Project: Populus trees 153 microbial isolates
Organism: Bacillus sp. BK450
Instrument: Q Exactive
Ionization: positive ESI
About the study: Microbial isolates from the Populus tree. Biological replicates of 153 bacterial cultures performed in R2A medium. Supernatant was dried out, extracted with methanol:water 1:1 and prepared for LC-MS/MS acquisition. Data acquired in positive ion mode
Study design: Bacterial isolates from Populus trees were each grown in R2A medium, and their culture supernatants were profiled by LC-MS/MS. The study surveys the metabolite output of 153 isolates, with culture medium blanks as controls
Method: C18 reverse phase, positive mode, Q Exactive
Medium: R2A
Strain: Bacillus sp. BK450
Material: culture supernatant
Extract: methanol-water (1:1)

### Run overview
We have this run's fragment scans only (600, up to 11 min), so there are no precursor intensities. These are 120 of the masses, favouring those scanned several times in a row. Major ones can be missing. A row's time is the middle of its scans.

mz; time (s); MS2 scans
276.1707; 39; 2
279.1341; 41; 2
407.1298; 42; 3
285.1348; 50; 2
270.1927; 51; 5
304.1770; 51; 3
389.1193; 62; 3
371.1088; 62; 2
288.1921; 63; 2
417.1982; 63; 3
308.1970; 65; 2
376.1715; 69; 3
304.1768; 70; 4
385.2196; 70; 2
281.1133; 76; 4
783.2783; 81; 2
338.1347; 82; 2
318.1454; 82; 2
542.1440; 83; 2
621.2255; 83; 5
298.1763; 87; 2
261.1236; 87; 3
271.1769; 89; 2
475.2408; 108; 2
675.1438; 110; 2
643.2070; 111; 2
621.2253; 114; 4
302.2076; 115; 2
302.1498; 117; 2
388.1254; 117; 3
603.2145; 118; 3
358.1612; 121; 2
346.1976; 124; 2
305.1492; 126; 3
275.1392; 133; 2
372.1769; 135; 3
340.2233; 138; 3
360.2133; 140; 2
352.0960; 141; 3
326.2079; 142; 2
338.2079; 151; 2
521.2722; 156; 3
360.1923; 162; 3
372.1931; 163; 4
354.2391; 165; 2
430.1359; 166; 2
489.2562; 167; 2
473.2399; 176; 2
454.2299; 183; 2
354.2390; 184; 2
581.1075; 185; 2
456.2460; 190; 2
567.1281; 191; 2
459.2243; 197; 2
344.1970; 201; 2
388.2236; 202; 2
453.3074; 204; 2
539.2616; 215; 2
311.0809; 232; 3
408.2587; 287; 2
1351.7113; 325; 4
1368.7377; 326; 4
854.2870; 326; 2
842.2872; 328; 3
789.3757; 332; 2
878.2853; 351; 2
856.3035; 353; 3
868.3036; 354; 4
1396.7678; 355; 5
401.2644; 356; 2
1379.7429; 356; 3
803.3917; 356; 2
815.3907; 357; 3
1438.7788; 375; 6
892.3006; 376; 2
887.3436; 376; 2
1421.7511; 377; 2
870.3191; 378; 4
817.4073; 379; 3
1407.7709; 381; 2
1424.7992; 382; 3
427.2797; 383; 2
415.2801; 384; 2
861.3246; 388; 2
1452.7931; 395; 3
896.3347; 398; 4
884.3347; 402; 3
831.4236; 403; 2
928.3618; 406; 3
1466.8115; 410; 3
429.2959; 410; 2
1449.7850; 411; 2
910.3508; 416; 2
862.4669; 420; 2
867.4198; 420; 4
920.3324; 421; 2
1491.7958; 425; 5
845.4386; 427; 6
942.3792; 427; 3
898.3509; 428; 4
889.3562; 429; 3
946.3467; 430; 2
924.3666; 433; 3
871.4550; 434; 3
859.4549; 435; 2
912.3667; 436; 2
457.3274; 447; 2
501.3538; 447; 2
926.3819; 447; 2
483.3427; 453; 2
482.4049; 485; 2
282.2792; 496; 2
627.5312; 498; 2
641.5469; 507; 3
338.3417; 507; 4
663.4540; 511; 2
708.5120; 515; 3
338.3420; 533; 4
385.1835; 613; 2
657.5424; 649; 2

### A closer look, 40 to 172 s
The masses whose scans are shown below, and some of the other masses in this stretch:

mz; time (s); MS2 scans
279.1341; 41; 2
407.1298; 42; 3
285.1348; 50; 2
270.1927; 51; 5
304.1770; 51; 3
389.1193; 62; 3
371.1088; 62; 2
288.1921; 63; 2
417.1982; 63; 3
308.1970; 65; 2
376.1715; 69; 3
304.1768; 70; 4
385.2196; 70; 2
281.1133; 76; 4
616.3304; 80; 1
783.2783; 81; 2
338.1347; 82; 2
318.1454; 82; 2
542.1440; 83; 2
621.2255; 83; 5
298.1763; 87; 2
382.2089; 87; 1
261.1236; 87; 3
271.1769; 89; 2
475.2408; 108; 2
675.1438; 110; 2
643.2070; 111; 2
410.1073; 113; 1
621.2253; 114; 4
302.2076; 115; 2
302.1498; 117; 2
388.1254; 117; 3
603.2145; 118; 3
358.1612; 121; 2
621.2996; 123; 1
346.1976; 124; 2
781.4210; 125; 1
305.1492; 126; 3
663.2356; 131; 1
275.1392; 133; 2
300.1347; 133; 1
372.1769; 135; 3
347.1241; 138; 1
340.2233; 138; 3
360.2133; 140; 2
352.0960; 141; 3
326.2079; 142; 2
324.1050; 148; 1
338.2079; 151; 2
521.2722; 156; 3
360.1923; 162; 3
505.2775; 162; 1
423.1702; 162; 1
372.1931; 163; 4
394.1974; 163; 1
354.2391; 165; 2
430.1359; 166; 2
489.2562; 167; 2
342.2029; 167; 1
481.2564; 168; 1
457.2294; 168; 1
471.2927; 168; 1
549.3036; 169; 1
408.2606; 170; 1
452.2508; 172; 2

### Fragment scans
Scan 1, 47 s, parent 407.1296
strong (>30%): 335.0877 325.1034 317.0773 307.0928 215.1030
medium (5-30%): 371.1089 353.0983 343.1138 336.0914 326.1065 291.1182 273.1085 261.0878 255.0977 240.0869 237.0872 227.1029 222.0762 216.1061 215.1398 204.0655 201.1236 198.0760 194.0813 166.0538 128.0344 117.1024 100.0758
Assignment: Likely formula C15H22N2O11 ([M+H]+, ion C15H23N2O11+).
Assigned peaks: 100.0758: C5H10NO+; 117.1024: C5H13N2O+; 128.0344: C5H6NO3+; 194.0813: C10H12NO3+; 198.0760: C9H12NO4+; 201.1236: C9H17N2O3+; 204.0655: C11H10NO3+; 215.1030: C9H15N2O4+; 215.1398: C10H19N2O3+; 222.0762: C11H12NO4+; 227.1029: C10H15N2O4+; 237.0872: C11H13N2O4+; 240.0869: C11H14NO5+; 255.0977: C11H15N2O5+; 261.0878: C13H13N2O4+; 273.1085: C11H17N2O6+; 291.1182: C11H19N2O7+; 307.0928: C14H15N2O6+; 317.0773: C15H13N2O6+; 325.1034: C14H17N2O7+; 335.0877: C15H15N2O7+; 343.1138: C14H19N2O8+ loss of CH2O2 + H2O; 353.0983: C15H17N2O8+ loss of 3 H2O; 371.1089: C15H19N2O9+ loss of 2 H2O

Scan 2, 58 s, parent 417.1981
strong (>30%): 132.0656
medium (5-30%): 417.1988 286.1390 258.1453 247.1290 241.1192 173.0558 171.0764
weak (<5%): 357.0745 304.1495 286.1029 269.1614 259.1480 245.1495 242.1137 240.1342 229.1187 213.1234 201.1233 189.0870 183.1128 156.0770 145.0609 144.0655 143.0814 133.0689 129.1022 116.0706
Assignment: Likely formula C17H28N4O8 ([M+H]+, ion C17H29N4O8+).
Assigned peaks: 129.1022: C6H13N2O+; 132.0656: C5H10NO3+; 171.0764: C7H11N2O3+; 173.0558: C6H9N2O4+; 201.1233: C9H17N2O3+; 240.1342: C11H18N3O3+; 241.1192: C11H17N2O4+; 242.1137: C10H16N3O4+; 247.1290: C10H19N2O5+; 258.1453: C11H20N3O4+; 286.1029: C11H16N3O6+; 286.1390: C12H20N3O5+; 417.1988: C17H29N4O8+ precursor
Structure candidates for C17H28N4O8 [M+H]+, most likely first: CCC(C)C(NC(=O)C(CC(=O)O)NC(=O)CN)C(=O)N1CC(O)CC1C(=O)O (in silico) (15%); other (85%)

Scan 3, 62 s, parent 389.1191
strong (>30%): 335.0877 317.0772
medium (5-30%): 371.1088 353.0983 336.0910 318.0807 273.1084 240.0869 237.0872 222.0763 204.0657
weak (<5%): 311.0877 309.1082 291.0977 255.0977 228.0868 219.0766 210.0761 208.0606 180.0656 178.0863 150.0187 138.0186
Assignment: Likely formula C15H20N2O10 ([M+H]+, ion C15H21N2O10+).
Assigned peaks: 138.0186: C6H4NO3+; 150.0187: C7H4NO3+; 204.0657: C11H10NO3+; 222.0763: C11H12NO4+; 237.0872: C11H13N2O4+; 240.0869: C11H14NO5+; 255.0977: C11H15N2O5+; 273.1084: C11H17N2O6+; 317.0772: C15H13N2O6+; 335.0877: C15H15N2O7+ loss of 3 H2O; 353.0983: C15H17N2O8+ loss of 2 H2O; 371.1088: C15H19N2O9+ loss of H2O

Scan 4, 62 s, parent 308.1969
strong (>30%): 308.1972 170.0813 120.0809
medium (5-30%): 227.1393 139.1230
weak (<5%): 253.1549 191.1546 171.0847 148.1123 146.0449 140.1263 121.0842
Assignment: Composition C16H26N3O3+; not identified further.
Assigned peaks: 120.0809: C8H10N+; 139.1230: C8H15N2+; 170.0813: C8H12NO3+; 227.1393: C11H19N2O3+ loss of C5H7N; 308.1972: C16H26N3O3+ precursor

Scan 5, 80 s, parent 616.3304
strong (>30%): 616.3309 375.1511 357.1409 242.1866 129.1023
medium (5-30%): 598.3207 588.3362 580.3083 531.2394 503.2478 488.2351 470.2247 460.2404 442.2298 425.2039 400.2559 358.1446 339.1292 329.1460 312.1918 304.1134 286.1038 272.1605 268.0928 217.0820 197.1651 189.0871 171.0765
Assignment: Likely formula C26H45N7O10 ([M+H]+, ion C26H46N7O10+).
Assigned peaks: 129.1023: C6H13N2O+; 171.0765: C7H11N2O3+; 189.0871: C7H13N2O4+; 197.1651: C11H21N2O+; 217.0820: C8H13N2O5+; 242.1866: C12H24N3O2+; 268.0928: C11H14N3O5+; 272.1605: C12H22N3O4+; 312.1918: C15H26N3O4+; 329.1460: C13H21N4O6+; 357.1409: C14H21N4O7+; 375.1511: C14H23N4O8+; 425.2039: C19H29N4O7+; 442.2298: C19H32N5O7+; 460.2404: C19H34N5O8+; 470.2247: C20H32N5O8+; 488.2351: C20H34N5O9+; 531.2394: C21H35N6O10+ loss of C5H11N; 580.3083: C26H42N7O8+ loss of 2 H2O; 588.3362: C25H46N7O9+ loss of CO; 598.3207: C26H44N7O9+ loss of H2O; 616.3309: C26H46N7O10+ precursor

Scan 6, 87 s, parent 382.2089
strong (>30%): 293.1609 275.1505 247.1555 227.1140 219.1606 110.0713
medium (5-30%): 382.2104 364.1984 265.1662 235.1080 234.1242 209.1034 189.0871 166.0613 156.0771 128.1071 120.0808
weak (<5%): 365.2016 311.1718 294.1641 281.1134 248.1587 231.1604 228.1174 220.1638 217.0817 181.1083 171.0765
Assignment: Likely formula C17H27N5O5 ([M+H]+, ion C17H28N5O5+). Class: Polypeptides.
Assigned peaks: 110.0713: C5H8N3+; 120.0808: C8H10N+; 128.1071: C7H14NO+; 156.0771: C6H10N3O2+; 166.0613: C7H8N3O2+; 189.0871: C7H13N2O4+; 209.1034: C9H13N4O2+; 217.0817: C8H13N2O5+; 219.1606: C12H19N4+; 227.1140: C9H15N4O3+; 234.1242: C12H16N3O2+; 235.1080: C12H15N2O3+; 247.1555: C13H19N4O+; 265.1662: C13H21N4O2+; 275.1505: C14H19N4O2+; 281.1134: C13H17N2O5+; 293.1609: C14H21N4O3+ loss of C3H7NO2; 311.1718: C14H23N4O4+ loss of C3H5NO; 364.1984: C17H26N5O4+ loss of H2O; 382.2104: C17H28N5O5+ precursor

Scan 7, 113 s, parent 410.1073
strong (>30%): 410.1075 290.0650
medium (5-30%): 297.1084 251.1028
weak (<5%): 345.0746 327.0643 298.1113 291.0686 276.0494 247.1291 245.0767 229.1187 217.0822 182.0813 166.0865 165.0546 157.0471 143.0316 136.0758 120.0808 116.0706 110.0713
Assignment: Likely formula C17H17N5O6 ([M+Na]+, ion C17H17N5NaO6+). Class: Pteridines and derivatives.
Assigned peaks: 110.0713: C5H8N3+; 120.0808: C8H10N+; 136.0758: C8H10NO+; 143.0316: C4H8NaO4+; 182.0813: C9H12NO3+; 217.0822: C8H13N2O5+; 251.1028: C12H15N2O4+; 410.1075: C17H17N5NaO6+ precursor
Structure candidates for C17H17N5O6 [M+Na]+, most likely first: Cc1cc2nc3c(=O)[nH]c(=O)nc-3n(CC(O)C(O)C(O)CO)c2cc1C#N (11%); other (89%)

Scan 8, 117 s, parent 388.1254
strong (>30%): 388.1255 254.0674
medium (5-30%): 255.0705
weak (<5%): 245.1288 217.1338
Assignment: Elutes with scan 7, and together they fit one molecule, C17H17N5O6, as [M+Na]+ there and [M+H]+ here. [M+H]+ of C17H17N5O6; a weak lead is Cc1cc2nc3c(=O)[nH]c(=O)nc-3n(CC(O)C(O)C(O)CO)c2cc1C#N or something close to it. Class: Pteridines and derivatives.
Assigned peaks: 254.0674: C12H8N5O2+; 388.1255: C17H18N5O6+ precursor
Structure candidates for C17H17N5O6 [M+H]+, most likely first: Cc1cc2nc3c(=O)[nH]c(=O)nc-3n(CC(O)C(O)C(O)CO)c2cc1C#N (30%); [C-]#[N+]c1cc2c(cc1C)nc1c(=O)[nH]c(=O)nc-1n2CC(O)C(O)C(O)CO (16%); other (54%)

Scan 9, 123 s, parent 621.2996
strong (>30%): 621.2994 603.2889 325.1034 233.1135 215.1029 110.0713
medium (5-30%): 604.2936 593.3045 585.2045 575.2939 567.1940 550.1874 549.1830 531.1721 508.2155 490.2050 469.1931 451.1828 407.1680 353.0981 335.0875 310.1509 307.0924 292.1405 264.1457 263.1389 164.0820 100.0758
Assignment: C33H39F2N6O4+ fits the precursor's mass; [M+H]+ of C33H38F2N6O4. Structure not assigned.
Assigned peaks: 100.0758: C5H10NO+; 110.0713: C5H8N3+; 164.0820: C8H10N3O+; 215.1029: C9H15N2O4+; 233.1135: C15H15F2+; 263.1389: C14H19N2O3+; 264.1457: C12H18N5O2+; 292.1405: C13H18N5O3+; 310.1509: C13H20N5O4+; 407.1680: C23H21F2N4O+; 451.1828: C26H25F2N2O3+; 575.2939: C32H37F2N6O2+ loss of CH2O2; 593.3045: C32H39F2N6O3+ loss of CO; 603.2889: C33H37F2N6O3+ loss of H2O; 621.2994: C33H39F2N6O4+ precursor

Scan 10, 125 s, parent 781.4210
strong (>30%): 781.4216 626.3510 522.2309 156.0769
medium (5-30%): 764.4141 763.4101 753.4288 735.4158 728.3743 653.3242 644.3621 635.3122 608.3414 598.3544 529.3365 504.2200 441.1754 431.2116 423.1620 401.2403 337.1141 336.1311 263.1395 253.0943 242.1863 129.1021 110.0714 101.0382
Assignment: Mass differences fit H2O to 763.4101, CH2O2 to 735.4158. Low-mass fragments fit 156.0769 C6H10N3O2+, 129.1021 C6H13N2O+, 110.0714 C5H8N3+, 101.0382 C8H5+.

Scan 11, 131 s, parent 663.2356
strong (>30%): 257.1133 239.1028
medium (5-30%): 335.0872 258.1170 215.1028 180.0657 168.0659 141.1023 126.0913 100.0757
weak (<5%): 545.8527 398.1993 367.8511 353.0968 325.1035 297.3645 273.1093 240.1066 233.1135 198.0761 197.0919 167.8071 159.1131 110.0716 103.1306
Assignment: Low-mass fragments fit 168.0659 C8H10NO3+, 141.1023 C7H13N2O+, 126.0913 C7H12NO+, 100.0757 C5H10NO+. Tentative formulas, best first: C26H39N4O16+, score 0.26.

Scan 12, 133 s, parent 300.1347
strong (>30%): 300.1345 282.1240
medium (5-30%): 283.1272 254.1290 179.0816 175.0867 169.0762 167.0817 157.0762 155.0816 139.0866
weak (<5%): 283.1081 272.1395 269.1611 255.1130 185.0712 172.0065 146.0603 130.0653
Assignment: Level 3: related to the [M+H]+ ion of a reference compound, CC(C)CC1NC(=O)C2CC3(O)c4ccccc4NC3N2C1=O, with -CH4 (-16.0313 Da). That gives C16H17N3O3 ([M+H]+). The link is tentative.
Assigned peaks: 130.0653: C9H8N+; 139.0866: C7H11N2O+; 146.0603: C9H8NO+; 155.0816: C7H11N2O2+; 157.0762: C10H9N2+; 167.0817: C8H11N2O2+; 169.0762: C11H9N2+; 175.0867: C10H11N2O+; 179.0816: C9H11N2O2+; 185.0712: C11H9N2O+; 254.1290: C15H16N3O+ loss of CH2O2; 255.1130: C15H15N2O2+ loss of CH3NO; 272.1395: C15H18N3O2+ loss of CO; 282.1240: C16H16N3O2+ loss of H2O; 300.1345: C16H18N3O3+ precursor

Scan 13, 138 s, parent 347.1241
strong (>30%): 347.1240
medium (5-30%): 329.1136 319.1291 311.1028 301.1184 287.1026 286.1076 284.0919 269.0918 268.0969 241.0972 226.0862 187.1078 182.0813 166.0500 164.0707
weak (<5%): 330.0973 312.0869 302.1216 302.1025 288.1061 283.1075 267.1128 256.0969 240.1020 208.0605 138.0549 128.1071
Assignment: Likely formula C17H18N2O6 ([M+H]+, ion C17H19N2O6+).
Assigned peaks: 128.1071: C7H14NO+; 138.0549: C7H8NO2+; 164.0707: C9H10NO2+; 166.0500: C8H8NO3+; 182.0813: C9H12NO3+; 208.0605: C10H10NO4+; 226.0862: C14H12NO2+; 240.1020: C15H14NO2+; 241.0972: C14H13N2O2+; 256.0969: C15H14NO3+ loss of C2H5NO3; 267.1128: C16H15N2O2+ loss of CH4O4; 268.0969: C16H14NO3+ loss of CH5NO3; 269.0918: C15H13N2O3+ loss of C2H6O3; 283.1075: C16H15N2O3+ loss of CH2O2 + H2O; 284.0919: C16H14NO4+ loss of CH5NO2; 286.1076: C16H16NO4+ loss of CH3NO2; 287.1026: C15H15N2O4+ loss of C2H4O2; 301.1184: C16H17N2O4+ loss of CH2O2; 302.1025: C16H16NO5+ loss of CH3NO; 311.1028: C17H15N2O4+ loss of 2 H2O; 312.0869: C17H14NO5+ loss of H2O + NH3; 319.1291: C16H19N2O5+ loss of CO; 329.1136: C17H17N2O5+ loss of H2O; 330.0973: C17H16NO6+ loss of NH3; 347.1240: C17H19N2O6+ precursor

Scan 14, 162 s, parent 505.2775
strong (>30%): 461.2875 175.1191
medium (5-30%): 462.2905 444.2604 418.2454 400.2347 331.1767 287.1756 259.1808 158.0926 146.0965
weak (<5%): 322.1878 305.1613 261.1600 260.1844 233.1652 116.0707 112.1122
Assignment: Likely formula C24H36N6O6 ([M+H]+, ion C24H37N6O6+).
Assigned peaks: 146.0965: C10H12N+; 158.0926: C6H12N3O2+; 175.1191: C6H15N4O2+; 233.1652: C14H21N2O+; 259.1808: C16H23N2O+; 287.1756: C17H23N2O2+; 322.1878: C15H24N5O3+; 331.1767: C17H23N4O3+; 400.2347: C21H30N5O3+; 418.2454: C21H32N5O4+ loss of C3H5NO2; 444.2604: C23H34N5O4+ loss of CH3NO2; 461.2875: C23H37N6O4+ loss of CO2

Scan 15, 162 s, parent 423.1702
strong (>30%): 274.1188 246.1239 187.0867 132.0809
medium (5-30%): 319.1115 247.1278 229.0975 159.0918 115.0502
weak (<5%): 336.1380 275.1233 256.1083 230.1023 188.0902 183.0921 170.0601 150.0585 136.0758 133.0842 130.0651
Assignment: [M+H]+ of C19H26N4O5S; a weak lead is CSCCC(NC(=O)C(Cc1c[nH]c2ccccc12)NC(=O)C(N)CO)C(=O)O or something close to it.
Assigned peaks: 115.0502: C4H7N2O2+; 132.0809: C9H10N+; 159.0918: C10H11N2+; 187.0867: C11H11N2O+; 246.1239: C13H16N3O2+; 274.1188: C14H16N3O3+; 319.1115: C16H19N2O3S+
Structure candidates for C19H26N4O5S [M+H]+, most likely first: CSCCC(NC(=O)C(Cc1c[nH]c2ccccc12)NC(=O)C(N)CO)C(=O)O (42%); other (58%)

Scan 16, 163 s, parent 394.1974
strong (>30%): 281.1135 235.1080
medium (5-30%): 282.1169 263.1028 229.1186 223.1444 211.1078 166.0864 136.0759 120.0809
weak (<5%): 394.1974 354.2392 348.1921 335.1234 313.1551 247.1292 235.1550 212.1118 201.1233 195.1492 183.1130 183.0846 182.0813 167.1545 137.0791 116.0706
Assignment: [M+H]+ of C19H27N3O6; a weak lead is Leu-Asp-Phe, CC(C)CC(N)C(=O)NC(CC(=O)O)C(=O)NC(Cc1ccccc1)C(=O)O or something close to it.
Assigned peaks: 120.0809: C8H10N+; 136.0759: C8H10NO+; 166.0864: C9H12NO2+; 167.1545: C10H19N2+; 201.1233: C9H17N2O3+; 211.1078: C10H15N2O3+; 223.1444: C12H19N2O2+; 229.1186: C10H17N2O4+; 235.1080: C12H15N2O3+; 263.1028: C13H15N2O4+; 281.1135: C13H17N2O5+; 394.1974: C19H28N3O6+ precursor

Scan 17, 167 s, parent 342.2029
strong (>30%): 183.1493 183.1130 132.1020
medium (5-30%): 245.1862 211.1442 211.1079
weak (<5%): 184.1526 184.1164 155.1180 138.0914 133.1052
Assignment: Likely formula C16H27N3O5 ([M+H]+, ion C16H28N3O5+).
Assigned peaks: 132.1020: C6H14NO2+; 183.1130: C9H15N2O2+; 183.1493: C10H19N2O+; 211.1079: C10H15N2O3+; 211.1442: C11H19N2O2+; 245.1862: C12H25N2O3+ loss of C4H3NO2

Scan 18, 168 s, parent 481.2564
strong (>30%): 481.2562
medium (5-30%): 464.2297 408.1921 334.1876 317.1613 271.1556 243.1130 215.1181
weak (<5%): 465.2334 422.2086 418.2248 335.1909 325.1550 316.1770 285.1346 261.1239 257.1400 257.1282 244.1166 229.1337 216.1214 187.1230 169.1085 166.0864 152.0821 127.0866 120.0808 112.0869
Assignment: Tentative composition C25H33N6O4+.
Assigned peaks: 112.0869: C5H10N3+; 120.0808: C8H10N+; 127.0866: C6H11N2O+; 152.0821: C7H10N3O+; 166.0864: C9H12NO2+; 169.1085: C7H13N4O+; 187.1230: C12H15N2+; 215.1181: C13H15N2O+; 229.1337: C14H17N2O+; 243.1130: C14H15N2O2+; 257.1282: C15H17N2O2+; 257.1400: C14H17N4O+; 261.1239: C14H17N2O3+; 271.1556: C15H19N4O+; 285.1346: C15H17N4O2+; 316.1770: C16H22N5O2+; 317.1613: C16H21N4O3+; 325.1550: C19H21N2O3+; 334.1876: C16H24N5O3+; 408.1921: C23H26N3O4+ loss of C2H7N3; 418.2248: C24H28N5O2+ loss of CH5NO2; 422.2086: C24H28N3O4+ loss of CH5N3; 464.2297: C25H30N5O4+ loss of NH3; 481.2562: C25H33N6O4+ precursor

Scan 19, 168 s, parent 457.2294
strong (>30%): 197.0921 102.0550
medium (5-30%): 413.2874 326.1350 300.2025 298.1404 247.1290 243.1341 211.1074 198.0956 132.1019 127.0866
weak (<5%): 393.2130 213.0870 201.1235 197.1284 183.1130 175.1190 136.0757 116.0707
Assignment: Likely formula C20H32N4O8 ([M+H]+, ion C20H33N4O8+).
Assigned peaks: 102.0550: C4H8NO2+; 127.0866: C6H11N2O+; 132.1019: C6H14NO2+; 197.0921: C9H13N2O3+; 197.1284: C10H17N2O2+; 211.1074: C10H15N2O3+; 243.1341: C11H19N2O4+; 247.1290: C10H19N2O5+; 298.1404: C13H20N3O5+; 326.1350: C14H20N3O6+

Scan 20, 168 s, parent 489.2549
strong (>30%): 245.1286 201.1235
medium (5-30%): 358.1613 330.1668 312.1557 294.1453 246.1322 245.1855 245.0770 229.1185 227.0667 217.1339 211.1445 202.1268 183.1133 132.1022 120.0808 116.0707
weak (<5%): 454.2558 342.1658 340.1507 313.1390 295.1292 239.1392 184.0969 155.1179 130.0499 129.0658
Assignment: Composition C21H37N4O9+; not identified further. This scan alone may not settle the call.
Assigned peaks: 116.0707: C5H10NO2+; 120.0808: C8H10N+; 132.1022: C6H14NO2+; 155.1179: C8H15N2O+; 183.1133: C9H15N2O2+; 201.1235: C9H17N2O3+; 211.1445: C11H19N2O2+; 217.1339: C13H17N2O+; 227.0667: C9H11N2O5+; 229.1185: C10H17N2O4+; 245.0770: C9H13N2O6+; 245.1286: C14H17N2O2+; 245.1855: C12H25N2O3+; 294.1453: C14H20N3O4+; 312.1557: C14H22N3O5+; 330.1668: C14H24N3O6+; 340.1507: C15H22N3O6+; 358.1613: C15H24N3O7+

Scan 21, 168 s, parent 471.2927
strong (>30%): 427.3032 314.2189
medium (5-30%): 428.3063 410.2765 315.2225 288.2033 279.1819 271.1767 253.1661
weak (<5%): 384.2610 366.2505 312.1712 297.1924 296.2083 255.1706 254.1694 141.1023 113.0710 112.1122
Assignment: Mass differences fit CO2 to 427.3032.

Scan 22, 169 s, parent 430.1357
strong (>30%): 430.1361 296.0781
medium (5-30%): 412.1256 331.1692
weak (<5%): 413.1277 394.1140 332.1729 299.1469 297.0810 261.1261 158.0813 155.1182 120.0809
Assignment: [M+H]+ of C19H19N5O7; best candidate, uncertain: O=c1[nH]c(=O)c2nc(-c3c[nH]c4ccccc34)c(=O)n(CC(O)C(O)C(O)CO)c2[nH]1. Class: Pteridines and derivatives.
Assigned peaks: 158.0813: C7H12NO3+; 296.0781: C14H10N5O3+; 412.1256: C19H18N5O6+ loss of H2O; 430.1361: C19H20N5O7+ precursor
Structure candidates for C19H19N5O7 [M+H]+, most likely first: O=c1[nH]c(=O)c2nc(-c3c[nH]c4ccccc34)c(=O)n(CC(O)C(O)C(O)CO)c2[nH]1 (57%); other (43%)

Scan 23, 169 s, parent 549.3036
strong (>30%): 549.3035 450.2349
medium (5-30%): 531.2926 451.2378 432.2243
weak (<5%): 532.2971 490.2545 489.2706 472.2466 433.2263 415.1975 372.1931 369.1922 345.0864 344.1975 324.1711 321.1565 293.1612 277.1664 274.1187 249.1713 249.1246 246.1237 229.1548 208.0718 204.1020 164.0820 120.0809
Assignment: Likely formula C26H40N6O7 ([M+H]+, ion C26H41N6O7+). This scan alone may not settle the call.
Assigned peaks: 164.0820: C8H10N3O+; 204.1020: C12H14NO2+; 229.1548: C11H21N2O3+; 246.1237: C13H16N3O2+; 249.1713: C13H21N4O+; 274.1187: C14H16N3O3+; 293.1612: C14H21N4O3+; 321.1565: C15H21N4O4+; 324.1711: C19H22N3O2+; 344.1975: C19H26N3O3+; 372.1931: C20H26N3O4+; 432.2243: C21H30N5O5+; 450.2349: C21H32N5O6+ loss of C5H9NO; 490.2545: C25H36N3O7+ loss of CH5N3; 531.2926: C26H39N6O6+ loss of H2O; 549.3035: C26H41N6O7+ precursor

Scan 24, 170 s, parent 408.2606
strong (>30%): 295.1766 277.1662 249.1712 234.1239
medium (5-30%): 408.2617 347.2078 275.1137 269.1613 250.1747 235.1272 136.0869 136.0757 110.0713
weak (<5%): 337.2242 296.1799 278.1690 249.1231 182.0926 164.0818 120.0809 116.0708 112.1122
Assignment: Likely formula C20H33N5O4 ([M+H]+, ion C20H34N5O4+).
Assigned peaks: 110.0713: C5H8N3+; 120.0809: C8H10N+; 136.0757: C8H10NO+; 136.0869: C7H10N3+; 234.1239: C12H16N3O2+; 249.1712: C13H21N4O+; 269.1613: C12H21N4O3+; 277.1662: C14H21N4O2+; 295.1766: C14H23N4O3+; 347.2078: C18H27N4O3+ loss of C2H7NO; 408.2617: C20H34N5O4+ precursor

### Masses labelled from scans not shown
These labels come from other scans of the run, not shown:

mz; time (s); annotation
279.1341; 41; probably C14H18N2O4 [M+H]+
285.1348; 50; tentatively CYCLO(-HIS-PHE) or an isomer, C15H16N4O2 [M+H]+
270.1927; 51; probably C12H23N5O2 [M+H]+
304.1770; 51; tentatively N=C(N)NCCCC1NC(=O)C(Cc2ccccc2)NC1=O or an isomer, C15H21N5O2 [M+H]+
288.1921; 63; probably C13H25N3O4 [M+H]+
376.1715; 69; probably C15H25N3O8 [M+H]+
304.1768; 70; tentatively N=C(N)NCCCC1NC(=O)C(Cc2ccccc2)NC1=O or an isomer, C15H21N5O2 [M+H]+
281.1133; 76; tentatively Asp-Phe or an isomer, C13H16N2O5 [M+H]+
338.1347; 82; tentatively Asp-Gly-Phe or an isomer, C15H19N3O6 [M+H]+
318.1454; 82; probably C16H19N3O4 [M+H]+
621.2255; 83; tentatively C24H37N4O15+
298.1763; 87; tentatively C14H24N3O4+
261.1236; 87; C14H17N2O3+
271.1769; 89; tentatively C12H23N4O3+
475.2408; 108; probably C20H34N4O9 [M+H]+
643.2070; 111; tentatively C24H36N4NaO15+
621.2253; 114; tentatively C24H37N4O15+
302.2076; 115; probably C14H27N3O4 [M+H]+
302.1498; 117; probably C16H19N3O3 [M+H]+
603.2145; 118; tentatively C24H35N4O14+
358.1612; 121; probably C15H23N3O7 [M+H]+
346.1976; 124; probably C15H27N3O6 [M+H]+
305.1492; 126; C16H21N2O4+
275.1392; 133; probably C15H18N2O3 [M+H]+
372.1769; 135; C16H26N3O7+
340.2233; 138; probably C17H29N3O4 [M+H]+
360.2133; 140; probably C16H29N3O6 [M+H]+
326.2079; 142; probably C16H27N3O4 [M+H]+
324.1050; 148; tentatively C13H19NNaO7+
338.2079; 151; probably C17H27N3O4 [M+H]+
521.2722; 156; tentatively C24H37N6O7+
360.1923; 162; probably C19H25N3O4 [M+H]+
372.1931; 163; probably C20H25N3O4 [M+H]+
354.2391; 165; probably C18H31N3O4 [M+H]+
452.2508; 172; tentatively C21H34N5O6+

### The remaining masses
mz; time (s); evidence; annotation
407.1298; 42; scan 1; probably C15H22N2O11 [M+H]+
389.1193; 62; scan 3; probably C15H20N2O10 [M+H]+
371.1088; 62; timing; probably [M+H-H2O]+ of the molecule that gives 389.1193 (C15H20N2O10)
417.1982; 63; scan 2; probably C17H28N4O8 [M+H]+
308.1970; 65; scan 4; C16H26N3O3+
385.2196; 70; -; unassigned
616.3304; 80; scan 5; probably C26H45N7O10 [M+H]+
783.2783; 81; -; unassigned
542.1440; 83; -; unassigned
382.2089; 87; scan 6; probably C17H27N5O5 [M+H]+
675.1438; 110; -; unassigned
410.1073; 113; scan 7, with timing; probably [M+Na]+ of the molecule that gives 388.1254 (C17H17N5O6)
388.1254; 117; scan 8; tentatively Cc1cc2nc3c(=O)[nH]c(=O)nc-3n(CC(O)C(O)C(O)CO)c2cc1C#N or an isomer, C17H17N5O6 [M+H]+
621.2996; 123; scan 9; probably C33H38F2N6O4 [M+H]+
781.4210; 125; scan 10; unassigned
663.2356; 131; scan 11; unassigned
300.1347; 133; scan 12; probably C16H17N3O3 [M+H]+
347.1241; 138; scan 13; probably C17H18N2O6 [M+H]+
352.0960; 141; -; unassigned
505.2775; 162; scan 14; probably C24H36N6O6 [M+H]+
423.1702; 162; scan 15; tentatively CSCCC(NC(=O)C(Cc1c[nH]c2ccccc12)NC(=O)C(N)CO)C(=O)O or an isomer, C19H26N4O5S [M+H]+
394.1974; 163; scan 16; tentatively Leu-Asp-Phe or an isomer, C19H27N3O6 [M+H]+
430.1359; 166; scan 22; tentatively O=c1[nH]c(=O)c2nc(-c3c[nH]c4ccccc34)c(=O)n(CC(O)C(O)C(O)CO)c2[nH]1, C19H19N5O7 [M+H]+
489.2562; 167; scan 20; probably C21H37N4O9+
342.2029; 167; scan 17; probably C16H27N3O5 [M+H]+
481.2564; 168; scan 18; tentatively C25H33N6O4+
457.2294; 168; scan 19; probably C20H32N4O8 [M+H]+
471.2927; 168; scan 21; unassigned
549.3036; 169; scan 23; probably C26H40N6O7 [M+H]+
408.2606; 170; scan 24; probably C20H33N5O4 [M+H]+

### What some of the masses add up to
- At 62 s, 2 masses probably come from one molecule, C15H20N2O10: 389.1193 [M+H]+ and 371.1088 [M+H-H2O]+.
- At 117 s, 2 masses probably come from one molecule, tentatively Cc1cc2nc3c(=O)[nH]c(=O)nc-3n(CC(O)C(O)C(O)CO)c2cc1C#N or an isomer (C17H17N5O6): 388.1254 [M+H]+ and 410.1073 [M+Na]+.